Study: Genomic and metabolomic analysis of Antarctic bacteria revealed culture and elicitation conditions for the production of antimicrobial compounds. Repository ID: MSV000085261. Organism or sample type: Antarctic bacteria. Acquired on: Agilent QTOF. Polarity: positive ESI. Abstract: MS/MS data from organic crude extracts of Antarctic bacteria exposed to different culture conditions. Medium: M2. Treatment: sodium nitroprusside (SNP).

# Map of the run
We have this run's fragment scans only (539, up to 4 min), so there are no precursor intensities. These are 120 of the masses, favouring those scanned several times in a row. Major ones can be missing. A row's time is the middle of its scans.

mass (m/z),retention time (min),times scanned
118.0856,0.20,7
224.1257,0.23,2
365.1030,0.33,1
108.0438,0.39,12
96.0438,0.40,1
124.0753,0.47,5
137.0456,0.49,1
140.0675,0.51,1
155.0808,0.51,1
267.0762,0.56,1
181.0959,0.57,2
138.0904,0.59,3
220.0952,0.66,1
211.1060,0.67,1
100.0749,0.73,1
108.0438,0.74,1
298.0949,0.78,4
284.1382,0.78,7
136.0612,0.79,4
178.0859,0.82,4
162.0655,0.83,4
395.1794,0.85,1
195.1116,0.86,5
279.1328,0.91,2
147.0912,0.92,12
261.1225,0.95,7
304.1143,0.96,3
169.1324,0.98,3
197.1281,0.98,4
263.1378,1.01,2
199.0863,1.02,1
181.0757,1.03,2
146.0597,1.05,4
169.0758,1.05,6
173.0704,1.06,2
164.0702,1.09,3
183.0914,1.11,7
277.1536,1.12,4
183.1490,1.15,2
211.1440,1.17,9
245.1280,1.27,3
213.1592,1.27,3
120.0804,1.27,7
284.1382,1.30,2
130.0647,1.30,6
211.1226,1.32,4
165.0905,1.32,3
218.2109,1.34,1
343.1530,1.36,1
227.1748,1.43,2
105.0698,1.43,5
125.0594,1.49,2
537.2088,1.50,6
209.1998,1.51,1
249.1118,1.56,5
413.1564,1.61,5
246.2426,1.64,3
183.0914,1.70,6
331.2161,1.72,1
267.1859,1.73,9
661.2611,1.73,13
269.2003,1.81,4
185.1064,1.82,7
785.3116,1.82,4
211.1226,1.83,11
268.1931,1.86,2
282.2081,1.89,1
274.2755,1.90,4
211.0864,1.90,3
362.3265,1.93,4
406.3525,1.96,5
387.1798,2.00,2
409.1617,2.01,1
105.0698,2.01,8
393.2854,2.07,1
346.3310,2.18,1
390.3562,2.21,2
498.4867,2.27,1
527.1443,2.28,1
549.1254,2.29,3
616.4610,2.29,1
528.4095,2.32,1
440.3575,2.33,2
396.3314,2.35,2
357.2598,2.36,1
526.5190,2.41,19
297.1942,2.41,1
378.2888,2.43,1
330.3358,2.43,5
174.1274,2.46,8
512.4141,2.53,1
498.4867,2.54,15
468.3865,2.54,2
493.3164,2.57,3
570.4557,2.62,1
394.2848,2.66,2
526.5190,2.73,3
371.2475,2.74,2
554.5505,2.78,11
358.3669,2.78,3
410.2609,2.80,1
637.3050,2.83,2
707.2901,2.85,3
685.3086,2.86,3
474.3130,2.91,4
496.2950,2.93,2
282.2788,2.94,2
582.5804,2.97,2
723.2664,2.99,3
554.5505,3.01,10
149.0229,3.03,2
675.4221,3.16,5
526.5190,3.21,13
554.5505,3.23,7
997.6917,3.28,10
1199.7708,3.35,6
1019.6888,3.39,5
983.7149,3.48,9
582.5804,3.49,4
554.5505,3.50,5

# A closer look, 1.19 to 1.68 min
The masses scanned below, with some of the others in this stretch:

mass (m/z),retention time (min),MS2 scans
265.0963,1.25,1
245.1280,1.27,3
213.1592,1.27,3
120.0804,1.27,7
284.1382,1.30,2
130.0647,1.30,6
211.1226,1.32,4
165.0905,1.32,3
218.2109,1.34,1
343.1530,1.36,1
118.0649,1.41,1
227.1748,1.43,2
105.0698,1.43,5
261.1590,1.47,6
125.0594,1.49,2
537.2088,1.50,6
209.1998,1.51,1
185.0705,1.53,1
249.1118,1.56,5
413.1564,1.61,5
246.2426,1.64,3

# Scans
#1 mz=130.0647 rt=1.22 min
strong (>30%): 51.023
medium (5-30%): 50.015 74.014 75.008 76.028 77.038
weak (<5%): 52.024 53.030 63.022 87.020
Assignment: [M+H]+, C9H7N, c1ccc2ccccc2n1, Quinoline [level 2].
Peak assignments:
- m/z 51.023 C4H3+
- m/z 63.022 C5H3+
- m/z 77.038 C6H5+ phenyl

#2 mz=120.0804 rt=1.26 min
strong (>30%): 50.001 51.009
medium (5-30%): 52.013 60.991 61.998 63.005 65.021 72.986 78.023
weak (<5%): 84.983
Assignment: Composition C8H10N+; not identified further. Estimated probability 0.99.
Peak assignments:
- m/z 50.001 C3N+

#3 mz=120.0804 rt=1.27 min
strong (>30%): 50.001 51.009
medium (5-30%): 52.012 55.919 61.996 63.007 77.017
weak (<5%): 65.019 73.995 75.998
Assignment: Composition C8H10N+; not identified further. Estimated probability 0.99.
Peak assignments:
- m/z 50.001 C3N+

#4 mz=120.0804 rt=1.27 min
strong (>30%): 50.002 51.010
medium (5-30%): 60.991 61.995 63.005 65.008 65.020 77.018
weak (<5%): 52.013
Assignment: Composition C8H10N+; not identified further. Estimated probability 0.99.
Peak assignments:
- m/z 50.002 C3N+

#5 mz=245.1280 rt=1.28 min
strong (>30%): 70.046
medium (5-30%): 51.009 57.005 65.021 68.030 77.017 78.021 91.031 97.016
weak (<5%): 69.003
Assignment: Best ion formula, uncertain: C14H17N2O2+. This scan alone may not settle the call. Much of the strong signal is not assigned to this ion.

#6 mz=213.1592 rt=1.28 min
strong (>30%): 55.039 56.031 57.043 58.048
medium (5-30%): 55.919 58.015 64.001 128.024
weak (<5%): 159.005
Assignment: Best ion formula, uncertain: C11H21N2O2+. This scan alone may not settle the call. Much of the strong signal is not assigned to this ion.

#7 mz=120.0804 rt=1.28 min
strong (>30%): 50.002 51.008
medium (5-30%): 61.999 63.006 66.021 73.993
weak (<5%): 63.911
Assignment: Composition C8H10N+; not identified further. This scan alone may not settle the call. Much of the strong signal is not assigned to this ion.

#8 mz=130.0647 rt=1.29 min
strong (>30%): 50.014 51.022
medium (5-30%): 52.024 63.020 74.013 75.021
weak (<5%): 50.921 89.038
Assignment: Neutral formula C9H7N ([M+H]+); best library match Quinoline, SMILES c1ccc2ncccc2c1. A positional isomer or stereoisomer could give the same spectrum.
Peak assignments:
- m/z 51.022 C4H3+

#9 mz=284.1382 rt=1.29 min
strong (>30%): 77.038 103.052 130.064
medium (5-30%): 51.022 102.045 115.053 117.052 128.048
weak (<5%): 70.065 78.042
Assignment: Tentative: cyclo(L-Trp-L-Pro) (C16H17N3O2, [M+H]+), O=C1NC(Cc2c[nH]c3ccccc23)C(=O)N2CCCC12, or a close isomer.
Peak assignments:
- m/z 51.022 C4H3+
- m/z 70.065 C4H8N+
- m/z 77.038 C6H5+
- m/z 103.052 C8H7+
- m/z 115.053 C9H7+
- m/z 128.048 C9H6N+
- m/z 130.064 C9H8N+

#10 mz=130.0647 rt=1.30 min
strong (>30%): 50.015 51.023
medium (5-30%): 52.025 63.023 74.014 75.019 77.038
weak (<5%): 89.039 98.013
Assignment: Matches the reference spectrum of Quinoline. Formula C9H7N, ion [M+H]+, structure c1ccc2ncccc2c1. Compound class: Quinolines and derivatives.
Peak assignments:
- m/z 51.023 C4H3+
- m/z 63.023 C5H3+
- m/z 77.038 C6H5+ phenyl

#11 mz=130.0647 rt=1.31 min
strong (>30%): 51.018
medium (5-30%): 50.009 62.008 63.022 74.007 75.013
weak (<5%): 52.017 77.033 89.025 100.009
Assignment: Best ion formula, uncertain: C9H8N+. Much of the strong signal is not assigned to this ion.

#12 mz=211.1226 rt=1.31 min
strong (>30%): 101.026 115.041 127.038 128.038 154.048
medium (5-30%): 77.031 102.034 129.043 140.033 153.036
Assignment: Best ion formula, uncertain: C14H15N2+. This scan alone may not settle the call. Much of the strong signal is not assigned to this ion.

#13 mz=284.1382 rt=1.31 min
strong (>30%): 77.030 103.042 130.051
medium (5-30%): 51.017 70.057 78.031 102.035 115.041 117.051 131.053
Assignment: Composition C16H18N3O2+; not identified further. This scan alone may not settle the call. Much of the strong signal is not assigned to this ion.

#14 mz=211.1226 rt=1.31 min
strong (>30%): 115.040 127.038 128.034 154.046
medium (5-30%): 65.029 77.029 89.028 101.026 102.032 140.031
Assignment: Best ion formula, uncertain: C14H15N2+. This scan alone may not settle the call. Much of the strong signal is not assigned to this ion.

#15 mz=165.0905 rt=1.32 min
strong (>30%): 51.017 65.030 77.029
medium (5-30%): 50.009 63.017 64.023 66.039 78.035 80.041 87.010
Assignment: Best ion formula, uncertain: C10H13O2+. This ion alone may not settle the call. Much of the strong signal is not assigned to this ion.

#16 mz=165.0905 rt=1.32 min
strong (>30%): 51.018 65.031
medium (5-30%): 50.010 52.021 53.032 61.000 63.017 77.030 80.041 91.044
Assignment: Best ion formula, uncertain: C10H13O2+. This ion alone may not settle the call. Much of the strong signal is not assigned to this ion.

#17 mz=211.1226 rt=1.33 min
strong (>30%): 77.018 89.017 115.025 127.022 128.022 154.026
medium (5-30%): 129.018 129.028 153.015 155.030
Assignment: Best ion formula, uncertain: C14H15N2+. This scan alone may not settle the call. Much of the strong signal is not assigned to this ion.

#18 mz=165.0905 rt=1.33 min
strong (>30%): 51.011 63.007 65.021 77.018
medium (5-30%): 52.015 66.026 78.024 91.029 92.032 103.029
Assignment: Best ion formula, uncertain: C10H13O2+. This ion alone may not settle the call. Much of the strong signal is not assigned to this ion.

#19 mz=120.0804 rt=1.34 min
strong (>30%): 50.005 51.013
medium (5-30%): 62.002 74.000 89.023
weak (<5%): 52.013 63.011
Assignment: Composition C8H10N+; not identified further. This scan alone may not settle the call. Much of the strong signal is not assigned to this ion.

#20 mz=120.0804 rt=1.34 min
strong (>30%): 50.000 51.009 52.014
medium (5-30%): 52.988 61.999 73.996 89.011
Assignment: Best ion formula, uncertain: C8H10N+. This scan alone may not settle the call. Much of the strong signal is not assigned to this ion.

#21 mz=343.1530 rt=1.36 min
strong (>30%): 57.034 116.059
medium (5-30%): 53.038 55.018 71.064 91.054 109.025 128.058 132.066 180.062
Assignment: By mass alone: 57.034 C3H5O+, 55.018 C3H3O+.

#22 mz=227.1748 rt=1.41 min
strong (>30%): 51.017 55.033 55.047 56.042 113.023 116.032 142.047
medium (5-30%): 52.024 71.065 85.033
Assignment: Best ion formula, uncertain: C12H23N2O2+. This scan alone may not settle the call. Much of the strong signal is not assigned to this ion.

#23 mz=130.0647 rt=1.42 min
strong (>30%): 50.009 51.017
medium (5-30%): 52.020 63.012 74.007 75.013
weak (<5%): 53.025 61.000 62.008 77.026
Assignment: Best ion formula, uncertain: C9H8N+. Much of the strong signal is not assigned to this ion.

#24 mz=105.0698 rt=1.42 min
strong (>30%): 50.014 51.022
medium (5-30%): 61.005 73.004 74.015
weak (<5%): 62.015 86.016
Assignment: Composition C8H9+; not identified further. Estimated probability 1.00.
Peak assignments:
- m/z 51.022 C4H3+

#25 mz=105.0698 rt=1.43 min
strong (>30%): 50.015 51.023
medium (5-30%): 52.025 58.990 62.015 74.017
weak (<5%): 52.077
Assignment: Composition C8H9+; not identified further. Estimated probability 1.00.
Peak assignments:
- m/z 51.023 C4H3+

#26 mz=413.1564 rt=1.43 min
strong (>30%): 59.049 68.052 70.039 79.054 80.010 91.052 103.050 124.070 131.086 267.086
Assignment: By mass alone: 131.086 C10H11+, 70.039 C2H4N3+, 59.049 C3H7O+.

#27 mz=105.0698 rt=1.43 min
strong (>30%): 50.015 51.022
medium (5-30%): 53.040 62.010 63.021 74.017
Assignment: Composition C8H9+; not identified further. Estimated probability 1.00.
Peak assignments:
- m/z 51.022 C4H3+
- m/z 53.040 C4H5+

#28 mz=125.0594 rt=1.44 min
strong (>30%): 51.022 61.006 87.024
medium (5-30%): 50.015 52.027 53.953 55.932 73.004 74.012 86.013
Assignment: Ion C7H9O2+, likely [M+H]+ of C7H8O2; structure open. Estimated probability 0.88.
Peak assignments:
- m/z 51.022 C4H3+

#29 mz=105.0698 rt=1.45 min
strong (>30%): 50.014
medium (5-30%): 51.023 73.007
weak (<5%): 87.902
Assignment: Composition C8H9+; not identified further. Estimated probability 1.00.
Peak assignments:
- m/z 51.023 C4H3+

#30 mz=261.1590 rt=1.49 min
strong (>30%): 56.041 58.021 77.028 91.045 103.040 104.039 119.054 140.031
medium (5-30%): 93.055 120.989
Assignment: Best ion formula, uncertain: C15H21N2O2+. This scan alone may not settle the call. Much of the strong signal is not assigned to this ion.

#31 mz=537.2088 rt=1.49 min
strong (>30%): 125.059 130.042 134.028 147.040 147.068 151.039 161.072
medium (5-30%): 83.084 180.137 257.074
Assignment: By mass alone: 83.084 C6H11+.

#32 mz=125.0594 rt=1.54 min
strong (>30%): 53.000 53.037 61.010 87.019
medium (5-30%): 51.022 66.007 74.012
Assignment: Best ion formula, uncertain: C7H9O2+. Much of the strong signal is not assigned to this ion.

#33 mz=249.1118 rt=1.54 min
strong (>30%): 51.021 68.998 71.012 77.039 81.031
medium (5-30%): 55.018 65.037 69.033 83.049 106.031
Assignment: Best ion formula, uncertain: C14H17O4+. Estimated probability 0.88.
Peak assignments:
- m/z 51.021 C4H3+
- m/z 55.018 C3H3O+
- m/z 65.037 C5H5+
- m/z 68.998 C3HO2+
- m/z 69.033 C4H5O+
- m/z 71.012 C3H3O2+
- m/z 77.039 C6H5+
- m/z 83.049 C5H7O+

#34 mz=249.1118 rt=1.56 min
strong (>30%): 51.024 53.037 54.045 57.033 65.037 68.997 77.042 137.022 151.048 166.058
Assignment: Ion C14H17O4+, likely [M+H]+ of C14H16O4; structure open. This scan alone may not settle the call. Estimated probability 0.70.
Peak assignments:
- m/z 51.024 C4H3+
- m/z 53.037 C4H5+
- m/z 57.033 C3H5O+
- m/z 68.997 C3HO2+
- m/z 137.022 C7H5O3+

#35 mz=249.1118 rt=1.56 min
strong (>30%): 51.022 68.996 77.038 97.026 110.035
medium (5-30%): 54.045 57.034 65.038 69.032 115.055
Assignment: Ion C14H17O4+, likely [M+H]+ of C14H16O4; structure open. Estimated probability 0.72.
Peak assignments:
- m/z 51.022 C4H3+
- m/z 57.034 C3H5O+
- m/z 65.038 C5H5+
- m/z 68.996 C3HO2+
- m/z 69.032 C4H5O+
- m/z 77.038 C6H5+
- m/z 115.055 C9H7+

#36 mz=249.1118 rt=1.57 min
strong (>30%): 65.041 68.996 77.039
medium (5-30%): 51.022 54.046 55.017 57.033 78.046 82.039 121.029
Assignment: Ion C14H17O4+, likely [M+H]+ of C14H16O4; structure open. Estimated probability 0.76.
Peak assignments:
- m/z 51.022 C4H3+
- m/z 55.017 C3H3O+
- m/z 57.033 C3H5O+
- m/z 68.996 C3HO2+
- m/z 77.039 C6H5+
- m/z 121.029 C7H5O2+

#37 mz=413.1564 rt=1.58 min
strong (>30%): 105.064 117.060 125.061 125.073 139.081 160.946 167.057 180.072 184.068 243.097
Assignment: By mass alone: 105.064 C3H9N2O2+.

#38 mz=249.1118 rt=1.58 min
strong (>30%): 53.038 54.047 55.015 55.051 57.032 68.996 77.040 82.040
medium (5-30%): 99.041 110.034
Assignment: Composition C14H17O4+; not identified further. Estimated probability 0.94.
Peak assignments:
- m/z 53.038 C4H5+
- m/z 57.032 C3H5O+
- m/z 68.996 C3HO2+

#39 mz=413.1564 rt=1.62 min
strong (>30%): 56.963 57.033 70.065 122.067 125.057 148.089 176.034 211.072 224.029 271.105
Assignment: By mass alone: 70.065 C4H8N+, 57.033 C3H5O+.

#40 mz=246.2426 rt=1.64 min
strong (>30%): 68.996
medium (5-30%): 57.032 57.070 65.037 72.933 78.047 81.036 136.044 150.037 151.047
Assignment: Best ion formula, uncertain: C14H32NO2+. This scan alone may not settle the call.

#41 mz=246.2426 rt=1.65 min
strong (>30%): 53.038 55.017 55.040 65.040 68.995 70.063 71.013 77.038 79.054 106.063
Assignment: Best ion formula, uncertain: C14H32NO2+. This scan alone may not settle the call.

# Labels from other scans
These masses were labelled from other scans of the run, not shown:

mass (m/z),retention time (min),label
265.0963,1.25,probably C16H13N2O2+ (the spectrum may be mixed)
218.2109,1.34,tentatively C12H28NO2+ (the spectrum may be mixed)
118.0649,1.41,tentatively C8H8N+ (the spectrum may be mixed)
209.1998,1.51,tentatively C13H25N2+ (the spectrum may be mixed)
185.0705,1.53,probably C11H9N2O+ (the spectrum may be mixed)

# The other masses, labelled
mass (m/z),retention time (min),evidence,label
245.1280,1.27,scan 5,tentatively C14H17N2O2+ (the spectrum may be mixed)
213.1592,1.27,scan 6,tentatively C11H21N2O2+ (the spectrum may be mixed)
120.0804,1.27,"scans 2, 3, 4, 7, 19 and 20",C8H10N+
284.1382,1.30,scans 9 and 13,"tentatively cyclo(L-Trp-L-Pro) or an isomer, C16H17N3O2 [M+H]+"
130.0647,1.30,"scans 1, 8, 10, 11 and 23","putatively Quinoline, C9H7N [M+H]+"
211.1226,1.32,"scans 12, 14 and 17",tentatively C14H15N2+ (the spectrum may be mixed)
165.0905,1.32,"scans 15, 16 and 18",tentatively C10H13O2+ (the spectrum may be mixed)
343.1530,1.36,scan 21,unknown
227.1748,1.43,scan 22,tentatively C12H23N2O2+ (the spectrum may be mixed)
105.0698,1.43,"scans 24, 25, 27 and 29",C8H9+
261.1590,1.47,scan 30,tentatively C15H21N2O2+ (the spectrum may be mixed)
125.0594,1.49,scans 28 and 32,probably C7H8O2 [M+H]+
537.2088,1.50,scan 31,unknown
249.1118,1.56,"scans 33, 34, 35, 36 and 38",probably C14H16O4 [M+H]+
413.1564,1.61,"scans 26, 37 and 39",unknown
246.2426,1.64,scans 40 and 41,tentatively C14H32NO2+